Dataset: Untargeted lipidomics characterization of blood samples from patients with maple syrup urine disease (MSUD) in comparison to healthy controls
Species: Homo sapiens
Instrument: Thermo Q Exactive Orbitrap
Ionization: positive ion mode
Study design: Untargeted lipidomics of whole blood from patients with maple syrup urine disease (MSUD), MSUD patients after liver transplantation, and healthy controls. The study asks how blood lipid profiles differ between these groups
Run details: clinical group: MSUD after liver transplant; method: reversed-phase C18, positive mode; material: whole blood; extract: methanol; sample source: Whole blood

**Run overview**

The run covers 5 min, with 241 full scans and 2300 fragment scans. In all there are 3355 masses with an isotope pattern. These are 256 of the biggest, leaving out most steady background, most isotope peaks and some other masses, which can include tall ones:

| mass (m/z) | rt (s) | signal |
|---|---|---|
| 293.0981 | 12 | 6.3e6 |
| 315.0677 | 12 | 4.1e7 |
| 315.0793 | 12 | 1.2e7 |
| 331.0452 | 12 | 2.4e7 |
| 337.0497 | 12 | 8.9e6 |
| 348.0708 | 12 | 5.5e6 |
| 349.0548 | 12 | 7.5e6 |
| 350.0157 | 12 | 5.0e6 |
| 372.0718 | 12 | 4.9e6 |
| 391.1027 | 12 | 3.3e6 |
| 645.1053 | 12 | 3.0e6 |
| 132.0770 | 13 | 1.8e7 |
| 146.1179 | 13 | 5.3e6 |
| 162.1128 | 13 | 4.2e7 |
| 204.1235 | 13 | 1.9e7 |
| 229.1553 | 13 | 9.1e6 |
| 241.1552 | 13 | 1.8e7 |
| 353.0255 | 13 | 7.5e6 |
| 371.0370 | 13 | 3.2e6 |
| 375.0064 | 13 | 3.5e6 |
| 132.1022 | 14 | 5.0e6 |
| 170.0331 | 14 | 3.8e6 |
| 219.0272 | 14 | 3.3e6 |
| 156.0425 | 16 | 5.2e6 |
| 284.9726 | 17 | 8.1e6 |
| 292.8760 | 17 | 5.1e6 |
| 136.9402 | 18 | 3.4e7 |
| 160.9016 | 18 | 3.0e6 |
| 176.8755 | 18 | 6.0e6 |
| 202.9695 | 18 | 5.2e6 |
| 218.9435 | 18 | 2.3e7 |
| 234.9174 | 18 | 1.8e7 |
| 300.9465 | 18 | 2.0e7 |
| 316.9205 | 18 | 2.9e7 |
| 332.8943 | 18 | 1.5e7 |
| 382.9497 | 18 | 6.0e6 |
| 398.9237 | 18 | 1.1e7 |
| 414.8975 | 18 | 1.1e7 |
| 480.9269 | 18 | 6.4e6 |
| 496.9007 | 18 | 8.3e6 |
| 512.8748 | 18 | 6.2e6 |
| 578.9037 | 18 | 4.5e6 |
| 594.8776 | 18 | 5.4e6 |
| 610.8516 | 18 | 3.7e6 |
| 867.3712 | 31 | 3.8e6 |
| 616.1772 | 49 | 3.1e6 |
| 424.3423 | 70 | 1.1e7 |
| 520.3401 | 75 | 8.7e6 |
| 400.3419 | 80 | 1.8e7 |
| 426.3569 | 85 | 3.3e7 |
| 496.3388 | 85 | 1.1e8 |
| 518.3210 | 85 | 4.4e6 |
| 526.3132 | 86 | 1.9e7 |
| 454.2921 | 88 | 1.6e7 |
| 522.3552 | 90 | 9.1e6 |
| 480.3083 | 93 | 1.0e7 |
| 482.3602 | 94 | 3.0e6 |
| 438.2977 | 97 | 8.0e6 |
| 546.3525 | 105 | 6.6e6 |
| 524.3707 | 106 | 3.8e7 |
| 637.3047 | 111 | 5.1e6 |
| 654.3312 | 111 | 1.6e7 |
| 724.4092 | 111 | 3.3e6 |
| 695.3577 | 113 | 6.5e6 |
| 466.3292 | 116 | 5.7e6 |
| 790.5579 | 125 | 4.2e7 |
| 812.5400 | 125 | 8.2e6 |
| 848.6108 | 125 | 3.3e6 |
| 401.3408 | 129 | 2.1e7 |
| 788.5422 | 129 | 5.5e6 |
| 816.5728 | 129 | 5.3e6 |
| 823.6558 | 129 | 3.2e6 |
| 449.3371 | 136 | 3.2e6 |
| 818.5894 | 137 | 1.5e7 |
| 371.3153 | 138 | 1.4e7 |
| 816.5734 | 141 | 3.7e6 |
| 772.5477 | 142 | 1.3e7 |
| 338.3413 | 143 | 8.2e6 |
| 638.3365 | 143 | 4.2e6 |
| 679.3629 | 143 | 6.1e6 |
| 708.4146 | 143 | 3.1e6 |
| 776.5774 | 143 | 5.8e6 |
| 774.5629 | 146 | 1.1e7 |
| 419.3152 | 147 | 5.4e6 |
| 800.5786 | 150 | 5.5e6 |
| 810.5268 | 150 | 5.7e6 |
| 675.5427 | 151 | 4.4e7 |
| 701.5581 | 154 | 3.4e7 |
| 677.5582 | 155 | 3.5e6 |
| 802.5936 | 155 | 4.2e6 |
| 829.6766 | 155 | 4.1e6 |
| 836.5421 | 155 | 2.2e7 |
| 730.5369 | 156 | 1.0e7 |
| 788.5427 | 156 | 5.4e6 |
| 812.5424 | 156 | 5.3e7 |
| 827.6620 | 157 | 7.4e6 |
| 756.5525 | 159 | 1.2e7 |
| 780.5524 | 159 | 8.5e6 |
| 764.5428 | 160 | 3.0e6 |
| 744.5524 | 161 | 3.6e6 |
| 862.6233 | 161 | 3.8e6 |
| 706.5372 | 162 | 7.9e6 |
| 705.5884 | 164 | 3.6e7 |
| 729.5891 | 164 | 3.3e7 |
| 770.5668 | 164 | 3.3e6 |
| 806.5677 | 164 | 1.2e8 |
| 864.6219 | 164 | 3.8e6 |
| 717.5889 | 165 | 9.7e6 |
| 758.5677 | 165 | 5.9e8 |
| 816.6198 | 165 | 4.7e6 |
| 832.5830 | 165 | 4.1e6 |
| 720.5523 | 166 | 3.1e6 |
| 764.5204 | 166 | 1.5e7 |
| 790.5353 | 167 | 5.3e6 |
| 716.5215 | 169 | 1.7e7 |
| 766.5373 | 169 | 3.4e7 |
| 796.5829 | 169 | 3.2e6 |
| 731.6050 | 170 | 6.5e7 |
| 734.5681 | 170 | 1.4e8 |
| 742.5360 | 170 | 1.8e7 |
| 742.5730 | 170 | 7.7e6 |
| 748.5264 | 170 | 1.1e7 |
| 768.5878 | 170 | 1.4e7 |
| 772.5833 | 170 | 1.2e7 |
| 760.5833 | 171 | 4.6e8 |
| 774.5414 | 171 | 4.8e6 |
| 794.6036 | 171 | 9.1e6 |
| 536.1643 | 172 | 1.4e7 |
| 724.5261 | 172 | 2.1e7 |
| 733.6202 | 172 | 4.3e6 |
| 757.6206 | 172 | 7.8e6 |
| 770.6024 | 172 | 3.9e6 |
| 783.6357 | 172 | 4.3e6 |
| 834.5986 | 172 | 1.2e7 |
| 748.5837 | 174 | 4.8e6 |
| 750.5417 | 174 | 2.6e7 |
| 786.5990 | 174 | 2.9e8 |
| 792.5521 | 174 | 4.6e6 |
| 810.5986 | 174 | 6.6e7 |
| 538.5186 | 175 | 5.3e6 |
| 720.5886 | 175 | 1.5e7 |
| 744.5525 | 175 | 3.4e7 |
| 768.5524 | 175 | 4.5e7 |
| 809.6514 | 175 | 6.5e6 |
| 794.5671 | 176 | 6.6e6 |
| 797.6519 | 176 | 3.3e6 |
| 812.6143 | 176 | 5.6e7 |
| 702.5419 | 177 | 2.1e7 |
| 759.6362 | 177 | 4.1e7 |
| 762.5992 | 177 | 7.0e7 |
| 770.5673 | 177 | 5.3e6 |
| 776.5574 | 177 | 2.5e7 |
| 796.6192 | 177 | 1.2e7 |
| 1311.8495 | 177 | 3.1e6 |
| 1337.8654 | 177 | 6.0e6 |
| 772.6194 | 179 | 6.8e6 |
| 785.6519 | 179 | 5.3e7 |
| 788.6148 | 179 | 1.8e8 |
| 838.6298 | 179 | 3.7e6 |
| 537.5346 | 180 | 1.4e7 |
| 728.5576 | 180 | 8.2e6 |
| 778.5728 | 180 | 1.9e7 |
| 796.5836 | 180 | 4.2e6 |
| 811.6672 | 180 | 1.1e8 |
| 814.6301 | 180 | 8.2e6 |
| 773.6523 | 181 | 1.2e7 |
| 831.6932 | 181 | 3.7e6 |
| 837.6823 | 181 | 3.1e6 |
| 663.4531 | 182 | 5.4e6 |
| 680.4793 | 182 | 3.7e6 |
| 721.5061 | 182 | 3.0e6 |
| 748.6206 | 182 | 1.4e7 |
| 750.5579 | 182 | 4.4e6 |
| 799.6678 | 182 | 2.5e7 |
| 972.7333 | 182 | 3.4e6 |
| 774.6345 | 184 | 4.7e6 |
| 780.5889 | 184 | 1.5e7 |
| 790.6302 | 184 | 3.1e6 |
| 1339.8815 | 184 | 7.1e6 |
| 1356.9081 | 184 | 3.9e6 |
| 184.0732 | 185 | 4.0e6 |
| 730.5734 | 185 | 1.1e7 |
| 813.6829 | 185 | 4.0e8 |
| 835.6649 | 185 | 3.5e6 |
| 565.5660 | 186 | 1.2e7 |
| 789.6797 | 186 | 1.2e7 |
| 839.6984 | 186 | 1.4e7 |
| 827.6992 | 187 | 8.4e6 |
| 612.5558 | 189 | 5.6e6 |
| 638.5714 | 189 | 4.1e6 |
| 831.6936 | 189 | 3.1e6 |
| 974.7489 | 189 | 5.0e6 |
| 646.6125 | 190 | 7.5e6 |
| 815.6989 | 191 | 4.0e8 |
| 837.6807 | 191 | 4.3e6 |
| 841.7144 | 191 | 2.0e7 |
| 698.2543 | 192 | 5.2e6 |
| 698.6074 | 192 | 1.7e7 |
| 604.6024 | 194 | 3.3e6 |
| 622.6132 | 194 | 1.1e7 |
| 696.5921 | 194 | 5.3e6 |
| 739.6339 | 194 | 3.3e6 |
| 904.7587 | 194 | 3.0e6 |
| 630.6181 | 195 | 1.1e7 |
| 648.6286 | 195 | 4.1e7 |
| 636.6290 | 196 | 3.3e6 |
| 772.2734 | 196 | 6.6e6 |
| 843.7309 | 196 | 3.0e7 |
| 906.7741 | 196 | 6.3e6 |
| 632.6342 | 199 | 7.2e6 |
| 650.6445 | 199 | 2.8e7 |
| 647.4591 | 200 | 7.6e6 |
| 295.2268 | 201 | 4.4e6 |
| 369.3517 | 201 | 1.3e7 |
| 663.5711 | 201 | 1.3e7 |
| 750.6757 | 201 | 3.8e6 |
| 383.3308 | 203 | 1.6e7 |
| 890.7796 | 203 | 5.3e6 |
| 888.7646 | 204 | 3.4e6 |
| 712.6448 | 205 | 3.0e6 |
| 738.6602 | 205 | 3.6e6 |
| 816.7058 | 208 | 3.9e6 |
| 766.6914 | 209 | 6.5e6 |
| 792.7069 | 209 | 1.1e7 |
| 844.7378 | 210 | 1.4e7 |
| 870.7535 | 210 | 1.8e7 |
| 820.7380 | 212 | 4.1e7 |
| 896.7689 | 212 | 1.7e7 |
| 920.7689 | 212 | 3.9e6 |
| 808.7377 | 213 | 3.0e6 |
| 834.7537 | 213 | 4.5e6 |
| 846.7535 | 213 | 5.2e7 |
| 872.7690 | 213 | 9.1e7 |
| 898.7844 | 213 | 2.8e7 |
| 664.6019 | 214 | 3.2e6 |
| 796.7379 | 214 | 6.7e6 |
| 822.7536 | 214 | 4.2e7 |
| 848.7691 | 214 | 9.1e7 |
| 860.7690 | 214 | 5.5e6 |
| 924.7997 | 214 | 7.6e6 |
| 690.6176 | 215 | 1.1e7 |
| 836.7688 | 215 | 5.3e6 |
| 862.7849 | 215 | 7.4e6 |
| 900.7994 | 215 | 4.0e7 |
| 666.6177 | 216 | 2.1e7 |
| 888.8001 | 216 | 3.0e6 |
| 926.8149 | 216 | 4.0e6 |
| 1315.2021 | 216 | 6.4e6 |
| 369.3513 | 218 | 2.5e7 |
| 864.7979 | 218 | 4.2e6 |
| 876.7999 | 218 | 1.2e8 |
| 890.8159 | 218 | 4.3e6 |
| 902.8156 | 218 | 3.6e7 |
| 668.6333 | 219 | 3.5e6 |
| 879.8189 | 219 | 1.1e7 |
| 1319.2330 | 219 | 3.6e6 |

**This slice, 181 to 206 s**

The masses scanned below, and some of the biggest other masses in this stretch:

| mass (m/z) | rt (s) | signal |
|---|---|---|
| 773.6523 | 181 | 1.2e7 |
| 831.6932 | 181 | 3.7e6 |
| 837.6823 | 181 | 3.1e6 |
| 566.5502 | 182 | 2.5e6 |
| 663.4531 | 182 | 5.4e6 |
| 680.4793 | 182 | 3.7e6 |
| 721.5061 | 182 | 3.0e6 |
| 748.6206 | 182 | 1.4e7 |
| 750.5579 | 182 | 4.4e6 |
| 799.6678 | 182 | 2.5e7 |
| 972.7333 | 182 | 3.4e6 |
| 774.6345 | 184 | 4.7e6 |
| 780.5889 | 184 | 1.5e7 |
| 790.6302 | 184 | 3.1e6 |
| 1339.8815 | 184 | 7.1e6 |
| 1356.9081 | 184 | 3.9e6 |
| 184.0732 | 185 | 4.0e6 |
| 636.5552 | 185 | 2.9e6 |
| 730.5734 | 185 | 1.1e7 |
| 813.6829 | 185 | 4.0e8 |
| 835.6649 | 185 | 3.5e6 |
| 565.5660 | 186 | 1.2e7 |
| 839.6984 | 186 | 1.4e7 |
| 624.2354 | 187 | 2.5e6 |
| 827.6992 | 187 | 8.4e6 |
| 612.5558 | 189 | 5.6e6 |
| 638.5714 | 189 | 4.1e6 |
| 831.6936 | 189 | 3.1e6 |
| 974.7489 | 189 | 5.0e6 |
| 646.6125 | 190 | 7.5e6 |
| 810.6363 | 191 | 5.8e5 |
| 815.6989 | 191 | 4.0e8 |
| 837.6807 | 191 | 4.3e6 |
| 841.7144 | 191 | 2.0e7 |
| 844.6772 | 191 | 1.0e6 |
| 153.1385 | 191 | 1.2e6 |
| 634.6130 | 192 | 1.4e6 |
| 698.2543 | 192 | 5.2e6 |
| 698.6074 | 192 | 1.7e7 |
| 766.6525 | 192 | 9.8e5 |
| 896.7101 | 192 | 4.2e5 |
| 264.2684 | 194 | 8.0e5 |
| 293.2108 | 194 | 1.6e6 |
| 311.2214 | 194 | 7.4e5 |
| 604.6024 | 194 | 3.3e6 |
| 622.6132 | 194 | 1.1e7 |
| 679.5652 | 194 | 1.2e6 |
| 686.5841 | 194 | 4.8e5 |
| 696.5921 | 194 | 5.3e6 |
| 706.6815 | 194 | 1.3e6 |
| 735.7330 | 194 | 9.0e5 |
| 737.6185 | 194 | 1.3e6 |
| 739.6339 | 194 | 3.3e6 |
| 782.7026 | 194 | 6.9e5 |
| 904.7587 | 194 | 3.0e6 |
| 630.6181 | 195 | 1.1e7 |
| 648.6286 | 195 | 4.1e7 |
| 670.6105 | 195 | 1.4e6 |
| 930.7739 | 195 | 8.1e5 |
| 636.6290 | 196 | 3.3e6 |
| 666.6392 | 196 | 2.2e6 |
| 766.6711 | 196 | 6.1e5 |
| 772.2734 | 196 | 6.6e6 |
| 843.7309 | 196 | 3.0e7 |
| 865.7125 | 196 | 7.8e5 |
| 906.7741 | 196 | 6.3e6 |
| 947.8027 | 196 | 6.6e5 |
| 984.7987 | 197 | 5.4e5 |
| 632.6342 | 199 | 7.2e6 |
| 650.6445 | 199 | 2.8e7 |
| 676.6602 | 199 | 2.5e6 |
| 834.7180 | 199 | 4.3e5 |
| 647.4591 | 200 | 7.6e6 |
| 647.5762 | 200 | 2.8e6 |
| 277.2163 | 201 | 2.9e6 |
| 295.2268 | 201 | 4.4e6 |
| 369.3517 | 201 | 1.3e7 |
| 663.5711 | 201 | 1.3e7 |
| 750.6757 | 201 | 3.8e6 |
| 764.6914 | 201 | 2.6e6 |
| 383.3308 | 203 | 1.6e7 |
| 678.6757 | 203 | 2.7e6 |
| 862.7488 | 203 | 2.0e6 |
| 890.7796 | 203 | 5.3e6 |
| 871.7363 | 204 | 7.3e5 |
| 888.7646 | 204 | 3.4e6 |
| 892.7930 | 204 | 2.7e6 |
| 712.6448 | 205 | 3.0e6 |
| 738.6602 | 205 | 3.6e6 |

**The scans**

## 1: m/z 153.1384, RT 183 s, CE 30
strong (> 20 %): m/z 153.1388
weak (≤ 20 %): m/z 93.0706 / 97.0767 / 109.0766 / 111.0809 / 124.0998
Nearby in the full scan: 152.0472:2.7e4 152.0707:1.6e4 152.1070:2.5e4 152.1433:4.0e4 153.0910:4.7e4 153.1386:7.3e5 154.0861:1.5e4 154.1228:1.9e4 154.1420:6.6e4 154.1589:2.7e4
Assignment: The ion is C9H17N2+.
Annotated peaks:
  153.1388: precursor
  109.0766: C6H9N2+ (C3H8 lost)
  97.0767: C5H9N2+ (C4H8 lost)
  93.0706: C7H9+ (C2H8N2 lost)

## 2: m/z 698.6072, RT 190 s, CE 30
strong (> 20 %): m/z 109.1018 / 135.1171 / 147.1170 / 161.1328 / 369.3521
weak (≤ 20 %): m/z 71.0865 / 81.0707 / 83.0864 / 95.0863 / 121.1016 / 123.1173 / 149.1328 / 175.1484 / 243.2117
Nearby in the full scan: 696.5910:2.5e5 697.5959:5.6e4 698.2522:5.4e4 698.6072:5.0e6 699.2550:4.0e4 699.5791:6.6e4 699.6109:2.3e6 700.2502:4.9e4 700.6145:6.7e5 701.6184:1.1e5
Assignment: Ion C45H80NO4+, likely [M+NH4]+ of C45H76O4; structure open.
Annotated peaks:
  369.3521: C27H45+
  243.2117: C18H27+
  175.1484: C13H19+
  161.1328: C12H17+
  149.1328: C11H17+
  147.1170: C11H15+
  135.1171: C10H15+
  123.1173: C9H15+
  121.1016: C9H13+
  109.1018: C8H13+
  95.0863: C7H11+
  83.0864: C6H11+
  81.0707: C6H9+
  71.0865: C5H11+

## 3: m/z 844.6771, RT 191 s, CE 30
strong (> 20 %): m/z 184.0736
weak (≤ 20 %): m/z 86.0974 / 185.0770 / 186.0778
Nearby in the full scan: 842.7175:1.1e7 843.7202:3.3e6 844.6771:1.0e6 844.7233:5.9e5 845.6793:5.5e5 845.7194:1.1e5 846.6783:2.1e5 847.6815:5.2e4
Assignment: phosphatidylcholine; PC 40:1; C48H94NO8P; [M+H]+.
Annotated peaks:
  184.0736: C5H15NO4P+
  86.0974: C5H12N+

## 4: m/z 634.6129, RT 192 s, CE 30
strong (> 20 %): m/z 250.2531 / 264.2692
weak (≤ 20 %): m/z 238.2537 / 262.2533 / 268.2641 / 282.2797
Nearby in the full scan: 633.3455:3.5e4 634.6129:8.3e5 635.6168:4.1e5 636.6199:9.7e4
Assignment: Ion C41H80NO3+, likely [M+H]+ of C41H79NO3; structure open. Class: Sphingolipids.
Annotated peaks:
  282.2797: C18H36NO+
  268.2641: C17H34NO+
  264.2692: C18H34N+
  262.2533: C18H32N+
  250.2531: C17H32N+
  238.2537: C16H32N+

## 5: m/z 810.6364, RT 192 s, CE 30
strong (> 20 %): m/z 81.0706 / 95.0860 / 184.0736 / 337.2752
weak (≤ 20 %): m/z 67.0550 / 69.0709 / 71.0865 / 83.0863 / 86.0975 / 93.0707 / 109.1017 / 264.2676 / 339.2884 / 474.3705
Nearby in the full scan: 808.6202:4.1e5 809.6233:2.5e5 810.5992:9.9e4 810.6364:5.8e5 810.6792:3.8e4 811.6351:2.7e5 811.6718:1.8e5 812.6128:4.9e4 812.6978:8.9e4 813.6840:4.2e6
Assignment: The ion is C47H89NO7P+. Class: Glycerophospholipids.
Annotated peaks:
  474.3705: C30H50O4+•
  337.2752: C21H37O3+
  184.0736: C5H15NO4P+
  109.1017: C8H13+
  95.0860: C7H11+
  93.0707: C7H9+
  86.0975: C5H12N+
  83.0863: C6H11+
  81.0706: C6H9+
  71.0865: C5H11+
  69.0709: C5H9+
  67.0550: C5H7+

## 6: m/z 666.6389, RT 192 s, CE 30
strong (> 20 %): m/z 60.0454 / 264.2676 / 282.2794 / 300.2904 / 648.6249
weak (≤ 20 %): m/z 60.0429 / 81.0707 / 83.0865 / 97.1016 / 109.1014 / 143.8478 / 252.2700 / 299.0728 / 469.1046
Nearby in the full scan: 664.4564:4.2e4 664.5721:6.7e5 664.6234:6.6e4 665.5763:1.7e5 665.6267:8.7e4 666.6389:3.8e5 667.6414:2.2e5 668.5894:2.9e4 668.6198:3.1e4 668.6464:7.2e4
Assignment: The ion is C42H84NO4+.
Annotated peaks:
  300.2904: C18H38NO2+
  282.2794: C18H36NO+
  252.2700: C17H34N+
  109.1014: C8H13+
  97.1016: C7H13+
  83.0865: C6H11+
  81.0707: C6H9+
  60.0454: C2H6NO+

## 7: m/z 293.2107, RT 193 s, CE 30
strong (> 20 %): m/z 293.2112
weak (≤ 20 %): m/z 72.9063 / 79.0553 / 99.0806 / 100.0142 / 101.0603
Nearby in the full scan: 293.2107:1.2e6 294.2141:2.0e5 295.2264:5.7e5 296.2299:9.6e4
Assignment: Ion formula probably C18H29O3+. This scan alone may not settle the call.
Annotated peaks:
  293.2112: precursor
  101.0603: C5H9O2+
  99.0806: C6H11O+
  79.0553: C6H7+

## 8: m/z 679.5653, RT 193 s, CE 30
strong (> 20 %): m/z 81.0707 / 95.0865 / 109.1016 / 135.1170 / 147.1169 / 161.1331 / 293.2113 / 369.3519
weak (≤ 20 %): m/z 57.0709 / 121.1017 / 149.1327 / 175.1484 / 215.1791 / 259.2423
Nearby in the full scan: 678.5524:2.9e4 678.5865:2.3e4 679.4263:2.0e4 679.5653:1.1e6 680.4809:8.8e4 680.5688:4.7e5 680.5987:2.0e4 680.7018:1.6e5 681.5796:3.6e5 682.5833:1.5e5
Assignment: Ion formula probably C45H75O4+.
Annotated peaks:
  369.3519: C27H45+
  293.2113: C18H29O3+
  259.2423: C19H31+
  175.1484: C13H19+
  161.1331: C12H17+
  149.1327: C11H17+
  147.1169: C11H15+
  135.1170: C10H15+
  121.1017: C9H13+
  109.1016: C8H13+
  95.0865: C7H11+
  81.0707: C6H9+
  57.0709: C4H9+

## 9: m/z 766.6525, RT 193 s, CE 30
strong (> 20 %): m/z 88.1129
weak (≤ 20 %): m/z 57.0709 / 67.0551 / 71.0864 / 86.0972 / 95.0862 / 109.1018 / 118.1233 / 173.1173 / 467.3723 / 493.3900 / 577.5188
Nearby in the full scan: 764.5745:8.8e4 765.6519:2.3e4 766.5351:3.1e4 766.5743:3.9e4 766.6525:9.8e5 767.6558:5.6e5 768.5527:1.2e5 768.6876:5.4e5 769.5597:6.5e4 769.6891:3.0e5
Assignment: By mass alone: 109.1018 C8H13+, 95.0862 C7H11+, 88.1129 C5H14N+, 86.0972 C5H12N+, 67.0551 C5H7+.

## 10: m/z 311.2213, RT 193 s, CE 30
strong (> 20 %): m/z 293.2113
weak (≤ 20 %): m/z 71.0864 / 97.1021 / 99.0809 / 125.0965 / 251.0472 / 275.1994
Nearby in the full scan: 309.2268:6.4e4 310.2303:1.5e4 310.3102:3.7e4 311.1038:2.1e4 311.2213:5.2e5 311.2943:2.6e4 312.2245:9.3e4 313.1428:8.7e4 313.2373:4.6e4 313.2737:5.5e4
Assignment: Ion C18H31O4+, likely [M+H]+ of C18H30O4; structure open.
Annotated peaks:
  293.2113: C18H29O3+ (H2O lost)
  125.0965: C8H13O+
  99.0809: C6H11O+
  97.1021: C7H13+
  71.0864: C5H11+

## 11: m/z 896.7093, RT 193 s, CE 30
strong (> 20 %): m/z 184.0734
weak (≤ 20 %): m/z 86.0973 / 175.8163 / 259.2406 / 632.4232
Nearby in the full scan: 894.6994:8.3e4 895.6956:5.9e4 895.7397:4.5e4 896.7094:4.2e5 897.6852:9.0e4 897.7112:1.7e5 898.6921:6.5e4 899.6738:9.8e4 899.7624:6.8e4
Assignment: PC 44:3, C52H98NO8P, [M+H]+; phosphatidylcholine by its class-specific fragments.
Annotated peaks:
  184.0734: C5H15NO4P+
  86.0973: C5H12N+

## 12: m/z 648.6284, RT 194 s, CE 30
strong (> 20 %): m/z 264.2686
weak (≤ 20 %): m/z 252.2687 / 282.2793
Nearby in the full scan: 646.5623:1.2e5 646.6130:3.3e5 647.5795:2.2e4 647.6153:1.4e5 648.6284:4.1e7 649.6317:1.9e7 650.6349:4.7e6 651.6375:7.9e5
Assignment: Fragments are those of a ceramide. Mass fits Cer 18:1;O2/24:1, C42H81NO3, as [M+H]+.
Annotated peaks:
  282.2793: C18H36NO+
  264.2686: C18H34N+
  252.2687: C17H34N+

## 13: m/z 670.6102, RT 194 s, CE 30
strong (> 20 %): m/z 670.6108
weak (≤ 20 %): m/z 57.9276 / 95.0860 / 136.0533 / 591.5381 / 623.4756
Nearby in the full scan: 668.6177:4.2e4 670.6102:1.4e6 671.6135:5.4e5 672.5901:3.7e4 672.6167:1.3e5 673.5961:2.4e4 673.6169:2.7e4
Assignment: Elutes with scan 12, and together they fit one molecule, C42H81NO3, as [M+H]+ there and [M+Na]+ here. That would make the ion C42H81NNaO3+.
Annotated peaks:
  670.6108: precursor
  136.0533: C8H8O2+•
  95.0860: C7H11+

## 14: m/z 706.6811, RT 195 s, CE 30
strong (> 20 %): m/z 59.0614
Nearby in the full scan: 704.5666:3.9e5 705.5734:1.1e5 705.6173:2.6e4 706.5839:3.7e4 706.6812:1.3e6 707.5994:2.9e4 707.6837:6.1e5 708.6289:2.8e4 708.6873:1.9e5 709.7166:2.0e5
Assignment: By mass alone: 59.0614 C2H7N2+. Ranked ion formulas (unconfirmed): C44H88N3O3+ 0.47.

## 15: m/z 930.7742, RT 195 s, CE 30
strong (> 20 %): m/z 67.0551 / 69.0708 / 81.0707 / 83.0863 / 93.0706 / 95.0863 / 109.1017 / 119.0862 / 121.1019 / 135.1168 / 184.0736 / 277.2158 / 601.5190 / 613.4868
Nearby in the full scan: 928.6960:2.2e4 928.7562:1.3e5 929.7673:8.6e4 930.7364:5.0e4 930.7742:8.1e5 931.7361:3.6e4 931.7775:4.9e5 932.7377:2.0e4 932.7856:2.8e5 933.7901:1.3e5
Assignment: By mass alone: 135.1168 C10H15+, 121.1019 C9H13+, 119.0862 C9H11+, 109.1017 C8H13+, 95.0863 C7H11+, 93.0706 C7H9+, 83.0863 C6H11+, 81.0707 C6H9+, 69.0708 C5H9+, 67.0551 C5H7+.

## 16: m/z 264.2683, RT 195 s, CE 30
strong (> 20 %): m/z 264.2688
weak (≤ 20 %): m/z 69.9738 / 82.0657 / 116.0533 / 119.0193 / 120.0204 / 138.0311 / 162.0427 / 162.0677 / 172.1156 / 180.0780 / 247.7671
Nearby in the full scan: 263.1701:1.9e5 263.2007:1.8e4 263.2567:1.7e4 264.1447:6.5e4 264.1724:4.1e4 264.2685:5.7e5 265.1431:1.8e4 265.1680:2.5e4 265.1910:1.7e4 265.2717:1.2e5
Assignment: Elutes with scan 12, which has this ion among its fragments, so it may be a piece broken off in the ion source. Without that clue: Ion formula probably C18H34N+. Possibly formed in the source.

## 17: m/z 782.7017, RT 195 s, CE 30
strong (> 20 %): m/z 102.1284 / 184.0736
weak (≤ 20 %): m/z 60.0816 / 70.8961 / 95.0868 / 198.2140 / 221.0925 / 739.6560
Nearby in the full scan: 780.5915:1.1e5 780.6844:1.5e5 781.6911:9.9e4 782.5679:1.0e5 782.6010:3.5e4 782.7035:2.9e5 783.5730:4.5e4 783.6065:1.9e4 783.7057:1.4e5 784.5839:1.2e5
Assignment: By mass alone: 102.1284 C6H16N+, 60.0816 C3H10N+.

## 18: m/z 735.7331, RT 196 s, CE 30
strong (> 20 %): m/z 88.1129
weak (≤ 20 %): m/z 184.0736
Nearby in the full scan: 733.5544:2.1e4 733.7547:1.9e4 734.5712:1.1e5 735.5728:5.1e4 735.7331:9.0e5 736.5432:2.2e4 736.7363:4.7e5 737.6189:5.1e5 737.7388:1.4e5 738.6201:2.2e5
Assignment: By mass alone: 88.1129 C5H14N+. Ranked ion formulas (unconfirmed): C47H95N2O3+ 0.27.

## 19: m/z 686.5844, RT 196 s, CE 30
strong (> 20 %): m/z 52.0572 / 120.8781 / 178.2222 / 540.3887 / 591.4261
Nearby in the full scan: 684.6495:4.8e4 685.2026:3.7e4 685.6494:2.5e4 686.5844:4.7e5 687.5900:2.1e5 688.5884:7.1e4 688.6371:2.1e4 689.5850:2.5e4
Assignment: Comes out with scan 12, and the two masses fit one molecule, C42H81NO3, as [M+H]+ there and [M+K]+ here. That would make the ion C42H81KNO3+.

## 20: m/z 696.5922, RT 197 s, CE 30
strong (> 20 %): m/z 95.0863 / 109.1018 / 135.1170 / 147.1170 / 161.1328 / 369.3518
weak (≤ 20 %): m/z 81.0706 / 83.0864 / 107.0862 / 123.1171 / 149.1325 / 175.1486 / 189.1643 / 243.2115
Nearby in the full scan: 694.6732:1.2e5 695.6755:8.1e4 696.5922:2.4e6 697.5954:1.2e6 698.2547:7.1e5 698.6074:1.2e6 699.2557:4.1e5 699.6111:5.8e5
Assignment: Ion C45H78NO4+, likely [M+NH4]+ of C45H74O4; structure open. Class: Steroids and steroid derivatives.
Annotated peaks:
  369.3518: C27H45+
  243.2115: C18H27+
  189.1643: C14H21+
  175.1486: C13H19+
  161.1328: C12H17+
  149.1325: C11H17+
  147.1170: C11H15+
  135.1170: C10H15+
  123.1171: C9H15+
  109.1018: C8H13+
  107.0862: C8H11+
  95.0863: C7H11+
  83.0864: C6H11+
  81.0706: C6H9+

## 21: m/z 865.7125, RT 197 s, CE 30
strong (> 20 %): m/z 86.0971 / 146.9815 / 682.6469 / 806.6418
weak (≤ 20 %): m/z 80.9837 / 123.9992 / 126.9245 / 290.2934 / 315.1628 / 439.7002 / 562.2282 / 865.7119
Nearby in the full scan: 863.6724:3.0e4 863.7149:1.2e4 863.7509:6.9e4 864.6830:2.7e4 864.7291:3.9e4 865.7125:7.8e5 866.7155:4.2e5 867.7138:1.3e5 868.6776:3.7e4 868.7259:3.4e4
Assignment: Tentatively the lipid SM 44:1;O2 (C49H99N2O6P, [M+Na]+).
Annotated peaks:
  865.7119: precursor
  806.6418: C46H90NNaO6P+ (C3H9N lost)
  86.0971: C5H12N+

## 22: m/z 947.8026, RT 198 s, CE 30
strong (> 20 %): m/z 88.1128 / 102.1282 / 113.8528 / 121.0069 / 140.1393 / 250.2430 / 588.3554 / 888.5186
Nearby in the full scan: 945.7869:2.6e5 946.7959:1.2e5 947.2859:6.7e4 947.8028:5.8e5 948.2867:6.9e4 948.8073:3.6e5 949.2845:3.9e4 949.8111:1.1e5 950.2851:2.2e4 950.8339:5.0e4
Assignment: Ion formula probably C57H107N2O8+. This ion alone may not settle the call. Some main peaks are unassigned, so the spectrum may be mixed.

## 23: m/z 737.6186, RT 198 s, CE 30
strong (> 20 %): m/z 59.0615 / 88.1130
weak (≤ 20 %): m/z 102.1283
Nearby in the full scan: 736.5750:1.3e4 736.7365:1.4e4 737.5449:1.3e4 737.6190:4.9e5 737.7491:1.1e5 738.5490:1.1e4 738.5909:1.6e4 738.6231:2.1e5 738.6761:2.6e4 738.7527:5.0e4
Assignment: Ion formula probably C47H81N2O4+. This ion alone may not settle the call.
Annotated peaks:
  102.1283: C6H16N+
  88.1130: C5H14N+
  59.0615: C2H7N2+

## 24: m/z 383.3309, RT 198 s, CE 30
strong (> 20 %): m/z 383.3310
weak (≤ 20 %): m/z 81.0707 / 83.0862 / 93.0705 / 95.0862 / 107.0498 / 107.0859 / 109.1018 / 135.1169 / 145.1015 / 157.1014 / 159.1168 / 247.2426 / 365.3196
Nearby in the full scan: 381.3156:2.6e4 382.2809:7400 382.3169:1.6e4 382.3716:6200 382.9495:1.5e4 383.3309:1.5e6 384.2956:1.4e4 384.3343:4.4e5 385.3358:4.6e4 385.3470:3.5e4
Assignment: Tentatively 3,5-cholestadien-7-one, CC(C)CCCC(C)C1CCC2C3C(=O)C=C4C=CCCC4(C)C3CCC12C or a related isomer (C27H42O, [M+H]+). Class: Steroids and steroid derivatives.
Candidates for C27H42O [M+H]+, with the chance of each:
  41% 3,5-cholestadien-7-one, CC(C)CCCC(C)C1CCC2C3C(=O)C=C4C=CCCC4(C)C3CCC12C
  20% CC(C)CCCC(C)C1CCC2C3=CC=C4CC(=O)CCC4(C)C3CCC21C
  6% CC(C)CCCC(C)C1CCC2C3=CC(=O)C4CC=CCC4(C)C3CCC21C
  33% not listed
Annotated peaks:
  383.3310: precursor
  247.2426: C18H31+
  159.1168: C12H15+
  157.1014: C12H13+
  145.1015: C11H13+
  135.1169: C10H15+
  109.1018: C8H13+
  107.0859: C8H11+
  107.0498: C7H7O+
  95.0862: C7H11+
  93.0705: C7H9+
  83.0862: C6H11+
  81.0707: C6H9+

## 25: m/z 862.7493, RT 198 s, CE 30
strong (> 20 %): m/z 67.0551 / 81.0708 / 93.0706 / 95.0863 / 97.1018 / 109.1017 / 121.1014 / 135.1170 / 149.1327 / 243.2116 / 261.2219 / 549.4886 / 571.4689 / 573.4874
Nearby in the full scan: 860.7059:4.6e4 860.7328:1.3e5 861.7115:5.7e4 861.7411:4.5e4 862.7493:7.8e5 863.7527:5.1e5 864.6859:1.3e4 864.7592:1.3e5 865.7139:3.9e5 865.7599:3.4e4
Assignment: Ion C53H100NO7+, likely [M+NH4]+ of C53H96O7; structure open. Class: Glycerolipids.
Annotated peaks:
  549.4886: C35H65O4+
  261.2219: C18H29O+
  243.2116: C18H27+
  149.1327: C11H17+
  135.1170: C10H15+
  121.1014: C9H13+
  109.1017: C8H13+
  97.1018: C7H13+
  95.0863: C7H11+
  93.0706: C7H9+
  81.0708: C6H9+
  67.0551: C5H7+

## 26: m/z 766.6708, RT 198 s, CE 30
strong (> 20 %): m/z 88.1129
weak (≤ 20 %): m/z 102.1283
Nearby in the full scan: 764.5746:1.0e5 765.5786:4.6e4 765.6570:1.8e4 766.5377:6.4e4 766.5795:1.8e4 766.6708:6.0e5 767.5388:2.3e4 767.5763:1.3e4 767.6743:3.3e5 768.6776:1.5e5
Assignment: By mass alone: 102.1283 C6H16N+, 88.1129 C5H14N+.

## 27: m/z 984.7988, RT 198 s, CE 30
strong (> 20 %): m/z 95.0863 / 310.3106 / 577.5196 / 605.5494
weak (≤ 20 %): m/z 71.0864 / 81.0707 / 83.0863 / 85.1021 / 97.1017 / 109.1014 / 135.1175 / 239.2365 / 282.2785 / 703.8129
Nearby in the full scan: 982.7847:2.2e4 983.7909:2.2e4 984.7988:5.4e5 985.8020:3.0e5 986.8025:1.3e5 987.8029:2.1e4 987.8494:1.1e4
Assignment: Ion C57H111NO9P+, likely [M+H]+ of C57H110NO9P; structure open. Class: Glycerophospholipids.
Candidates for C57H110NO9P [M+H]+, with the chance of each:
  19% CCCCCCCCC=CCCCCCCCC(=O)OC(COC(=O)CCCCCCCCCCCCCCC)COP(=O)(O)OCCNC(=O)CCCCCCCCCCCCCCCCC
  9% CCCCCCCCC=CCCCCCCCC(=O)OCC(COP(=O)(O)OCCNC(=O)CCCCCCCCCCCCCCCCC)OC(=O)CCCCCCCCCCCCCCC
  72% not listed
Annotated peaks:
  577.5196: C37H69O4+
  310.3106: C20H40NO+
  135.1175: C10H15+
  109.1014: C8H13+
  97.1017: C7H13+
  95.0863: C7H11+
  85.1021: C6H13+
  83.0863: C6H11+
  81.0707: C6H9+
  71.0864: C5H11+

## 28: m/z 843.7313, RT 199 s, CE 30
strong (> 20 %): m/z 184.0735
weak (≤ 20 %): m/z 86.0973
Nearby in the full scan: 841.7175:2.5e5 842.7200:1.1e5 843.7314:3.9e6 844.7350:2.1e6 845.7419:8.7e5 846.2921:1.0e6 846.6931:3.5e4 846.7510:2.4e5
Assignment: Elutes with scan 21, and together they fit one molecule, C49H99N2O6P, as [M+Na]+ there and [M+H]+ here. Level 3: SM 44:1;O2 | C49H99N2O6P | [M+H]+. Sum composition; the individual chains are not resolved.
Annotated peaks:
  184.0735: C5H15NO4P+
  86.0973: C5H12N+

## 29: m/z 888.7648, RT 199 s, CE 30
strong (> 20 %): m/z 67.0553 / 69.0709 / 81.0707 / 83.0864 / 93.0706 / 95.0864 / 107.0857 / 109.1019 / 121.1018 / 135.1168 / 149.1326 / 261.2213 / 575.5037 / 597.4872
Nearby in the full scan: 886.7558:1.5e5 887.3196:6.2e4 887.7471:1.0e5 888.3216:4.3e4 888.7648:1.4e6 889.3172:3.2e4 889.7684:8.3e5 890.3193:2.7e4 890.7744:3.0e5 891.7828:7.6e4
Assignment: By mass alone: 149.1326 C11H17+, 135.1168 C10H15+, 121.1018 C9H13+, 109.1019 C8H13+, 107.0857 C8H11+, 95.0864 C7H11+, 93.0706 C7H9+, 83.0864 C6H11+, 81.0707 C6H9+, 69.0709 C5H9+, 67.0553 C5H7+.

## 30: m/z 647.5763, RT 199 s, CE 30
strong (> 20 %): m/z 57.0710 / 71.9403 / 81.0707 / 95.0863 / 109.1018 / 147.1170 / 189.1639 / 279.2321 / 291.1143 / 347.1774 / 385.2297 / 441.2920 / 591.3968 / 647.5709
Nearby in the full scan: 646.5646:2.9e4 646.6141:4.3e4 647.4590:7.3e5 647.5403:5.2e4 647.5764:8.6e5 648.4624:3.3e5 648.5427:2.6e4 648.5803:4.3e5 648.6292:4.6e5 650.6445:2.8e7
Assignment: By mass alone: 147.1170 C11H15+, 109.1018 C8H13+, 95.0863 C7H11+, 81.0707 C6H9+, 57.0710 C4H9+.

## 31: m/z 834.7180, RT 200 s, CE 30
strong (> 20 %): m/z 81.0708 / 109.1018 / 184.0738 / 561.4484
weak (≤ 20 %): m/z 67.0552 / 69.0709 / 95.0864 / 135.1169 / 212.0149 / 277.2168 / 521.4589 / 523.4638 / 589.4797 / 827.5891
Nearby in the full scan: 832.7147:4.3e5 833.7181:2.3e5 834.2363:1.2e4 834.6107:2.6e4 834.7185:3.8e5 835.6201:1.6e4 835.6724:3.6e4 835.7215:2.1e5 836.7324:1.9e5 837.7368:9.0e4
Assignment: By mass alone: 135.1169 C10H15+, 109.1018 C8H13+, 95.0864 C7H11+, 81.0708 C6H9+, 69.0709 C5H9+, 67.0552 C5H7+.

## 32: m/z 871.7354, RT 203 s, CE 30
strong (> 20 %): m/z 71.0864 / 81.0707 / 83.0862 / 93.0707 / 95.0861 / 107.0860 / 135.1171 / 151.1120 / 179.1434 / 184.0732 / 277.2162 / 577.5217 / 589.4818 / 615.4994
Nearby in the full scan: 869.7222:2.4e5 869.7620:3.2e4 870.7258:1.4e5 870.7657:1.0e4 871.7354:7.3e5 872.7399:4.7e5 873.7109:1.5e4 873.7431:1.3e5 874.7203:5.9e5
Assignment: By mass alone: 135.1171 C10H15+, 107.0860 C8H11+, 95.0861 C7H11+, 93.0707 C7H9+, 83.0862 C6H11+, 81.0707 C6H9+, 71.0864 C5H11+.

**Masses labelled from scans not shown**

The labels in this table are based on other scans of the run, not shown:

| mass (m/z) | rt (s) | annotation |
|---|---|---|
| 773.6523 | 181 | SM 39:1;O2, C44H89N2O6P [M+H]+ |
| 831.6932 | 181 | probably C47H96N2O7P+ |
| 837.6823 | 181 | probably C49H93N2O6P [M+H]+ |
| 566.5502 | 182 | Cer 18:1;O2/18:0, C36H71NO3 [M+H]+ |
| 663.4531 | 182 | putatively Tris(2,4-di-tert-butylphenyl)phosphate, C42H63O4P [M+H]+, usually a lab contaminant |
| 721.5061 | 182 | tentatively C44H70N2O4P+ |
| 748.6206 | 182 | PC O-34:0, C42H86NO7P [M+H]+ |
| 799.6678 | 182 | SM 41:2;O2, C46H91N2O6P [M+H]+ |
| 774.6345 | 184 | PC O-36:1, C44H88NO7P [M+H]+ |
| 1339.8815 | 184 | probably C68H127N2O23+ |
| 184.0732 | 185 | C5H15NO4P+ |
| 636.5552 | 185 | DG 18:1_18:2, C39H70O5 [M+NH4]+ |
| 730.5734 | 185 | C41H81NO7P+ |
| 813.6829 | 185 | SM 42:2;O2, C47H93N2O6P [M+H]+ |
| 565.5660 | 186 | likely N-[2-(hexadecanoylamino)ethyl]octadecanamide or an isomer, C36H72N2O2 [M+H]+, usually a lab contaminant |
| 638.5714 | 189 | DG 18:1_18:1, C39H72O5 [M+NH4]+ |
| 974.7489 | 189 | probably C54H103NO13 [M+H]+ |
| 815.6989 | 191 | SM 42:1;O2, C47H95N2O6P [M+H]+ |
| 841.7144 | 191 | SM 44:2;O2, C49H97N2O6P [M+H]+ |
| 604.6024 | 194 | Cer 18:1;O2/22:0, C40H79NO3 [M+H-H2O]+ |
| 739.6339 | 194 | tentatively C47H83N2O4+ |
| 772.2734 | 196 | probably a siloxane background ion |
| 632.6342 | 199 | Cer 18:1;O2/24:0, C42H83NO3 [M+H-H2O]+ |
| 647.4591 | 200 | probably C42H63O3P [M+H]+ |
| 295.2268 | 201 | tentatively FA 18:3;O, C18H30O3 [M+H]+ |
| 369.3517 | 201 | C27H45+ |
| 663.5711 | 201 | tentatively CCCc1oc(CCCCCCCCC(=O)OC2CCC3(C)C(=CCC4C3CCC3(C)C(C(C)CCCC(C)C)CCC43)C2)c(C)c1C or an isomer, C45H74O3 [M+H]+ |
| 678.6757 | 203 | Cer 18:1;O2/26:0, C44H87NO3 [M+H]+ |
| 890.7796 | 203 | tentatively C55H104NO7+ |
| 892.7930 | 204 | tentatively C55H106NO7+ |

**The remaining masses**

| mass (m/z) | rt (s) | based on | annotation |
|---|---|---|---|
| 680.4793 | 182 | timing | probably [M+NH4]+ of the molecule that gives 663.4531 (putatively Tris(2,4-di-tert-butylphenyl)phosphate), usually a lab contaminant |
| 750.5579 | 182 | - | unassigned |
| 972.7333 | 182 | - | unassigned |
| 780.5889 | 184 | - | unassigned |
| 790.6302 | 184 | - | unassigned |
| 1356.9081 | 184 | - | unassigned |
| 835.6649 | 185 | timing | probably [M+Na]+ of the molecule that gives 813.6829 (SM 42:2;O2) |
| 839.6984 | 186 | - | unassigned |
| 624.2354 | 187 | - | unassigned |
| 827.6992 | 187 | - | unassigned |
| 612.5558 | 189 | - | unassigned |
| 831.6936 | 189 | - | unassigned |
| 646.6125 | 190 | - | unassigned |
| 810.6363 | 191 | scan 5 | C47H89NO7P+ |
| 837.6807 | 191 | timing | probably [M+Na]+ of the molecule that gives 815.6989 (SM 42:1;O2) |
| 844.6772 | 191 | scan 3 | PC 40:1, C48H94NO8P [M+H]+ |
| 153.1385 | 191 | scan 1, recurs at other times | C9H17N2+ (perhaps background, or a peak's tail) |
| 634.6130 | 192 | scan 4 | probably C41H79NO3 [M+H]+ |
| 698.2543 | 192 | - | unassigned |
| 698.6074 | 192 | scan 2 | probably C45H76O4 [M+NH4]+ |
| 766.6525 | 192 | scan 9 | unassigned |
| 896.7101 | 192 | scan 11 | PC 44:3, C52H98NO8P [M+H]+ |
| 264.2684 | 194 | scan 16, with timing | C18H34N+, probably an in-source fragment of the molecule that gives 648.6286 (Cer 18:1;O2/24:1) |
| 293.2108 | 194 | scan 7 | tentatively C18H29O3+ |
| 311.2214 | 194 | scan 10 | probably C18H30O4 [M+H]+ |
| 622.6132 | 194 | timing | probably [M+H]+ of the molecule that gives 604.6024 (Cer 18:1;O2/22:0) |
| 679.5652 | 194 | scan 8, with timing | probably [M+H]+ of the molecule that gives 696.5921 (C45H74O4) |
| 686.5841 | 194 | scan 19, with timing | probably [M+K]+ of the molecule that gives 648.6286 (Cer 18:1;O2/24:1) |
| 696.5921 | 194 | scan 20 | probably C45H74O4 [M+NH4]+ |
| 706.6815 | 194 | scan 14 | unassigned |
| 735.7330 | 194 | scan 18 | unassigned |
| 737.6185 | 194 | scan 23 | tentatively C47H81N2O4+ |
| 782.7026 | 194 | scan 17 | unassigned |
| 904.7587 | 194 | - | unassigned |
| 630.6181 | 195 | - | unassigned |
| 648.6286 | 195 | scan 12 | Cer 18:1;O2/24:1, C42H81NO3 [M+H]+ |
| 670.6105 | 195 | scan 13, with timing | probably [M+Na]+ of the molecule that gives 648.6286 (Cer 18:1;O2/24:1) |
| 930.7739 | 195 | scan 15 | unassigned |
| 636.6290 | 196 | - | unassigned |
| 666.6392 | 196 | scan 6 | C42H84NO4+ |
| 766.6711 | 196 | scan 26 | unassigned |
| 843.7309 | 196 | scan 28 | SM 44:1;O2, C49H99N2O6P [M+H]+ |
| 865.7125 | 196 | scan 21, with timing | probably [M+Na]+ of the molecule that gives 843.7309 (SM 44:1;O2) |
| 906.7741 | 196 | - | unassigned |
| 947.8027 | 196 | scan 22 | tentatively C57H107N2O8+ (the spectrum may be mixed) |
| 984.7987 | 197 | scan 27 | probably C57H110NO9P [M+H]+ |
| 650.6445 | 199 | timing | probably [M+H]+ of the molecule that gives 632.6342 (Cer 18:1;O2/24:0) |
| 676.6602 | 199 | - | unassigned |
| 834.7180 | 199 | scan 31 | unassigned |
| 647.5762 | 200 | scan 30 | unassigned |
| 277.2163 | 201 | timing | probably [M+H-H2O]+ of the molecule that gives 295.2268 (tentatively FA 18:3;O) |
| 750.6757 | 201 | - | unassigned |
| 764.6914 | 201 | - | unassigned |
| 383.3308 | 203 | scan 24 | tentatively 3,5-cholestadien-7-one or an isomer, C27H42O [M+H]+ |
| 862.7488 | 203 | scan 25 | probably C53H96O7 [M+NH4]+ |
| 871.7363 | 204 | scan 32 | unassigned |
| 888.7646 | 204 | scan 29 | unassigned |
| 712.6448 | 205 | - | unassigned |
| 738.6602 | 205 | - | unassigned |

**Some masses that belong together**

- At 182 s, 2 masses probably come from one molecule, putatively Tris(2,4-di-tert-butylphenyl)phosphate (C42H63O4P), usually a lab contaminant: 663.4531 [M+H]+ and 680.4793 [M+NH4]+.
- At 185 s, 2 masses probably come from one molecule, SM 42:2;O2 (C47H93N2O6P): 813.6829 [M+H]+ and 835.6649 [M+Na]+.
- At 191 s, 2 masses probably come from one molecule, SM 42:1;O2 (C47H95N2O6P): 815.6989 [M+H]+ and 837.6807 [M+Na]+.
- At 194 s, 2 masses probably come from one molecule, Cer 18:1;O2/22:0 (C40H79NO3): 604.6024 [M+H-H2O]+ and 622.6132 [M+H]+.
- At 194 s, 2 masses probably come from one molecule, C45H74O4: 696.5921 [M+NH4]+ and 679.5652 [M+H]+.
- At 195 s, 4 masses probably come from one molecule, Cer 18:1;O2/24:1 (C42H81NO3): 648.6286 [M+H]+, 670.6105 [M+Na]+, 686.5841 [M+K]+ and 264.2684 fragment.
- At 196 s, 2 masses probably come from one molecule, SM 44:1;O2 (C49H99N2O6P): 843.7309 [M+H]+ and 865.7125 [M+Na]+.
- At 199 s, 2 masses probably come from one molecule, Cer 18:1;O2/24:0 (C42H83NO3): 632.6342 [M+H-H2O]+ and 650.6445 [M+H]+.
- At 201 s, 2 masses probably come from one molecule, tentatively FA 18:3;O (C18H30O3): 295.2268 [M+H]+ and 277.2163 [M+H-H2O]+.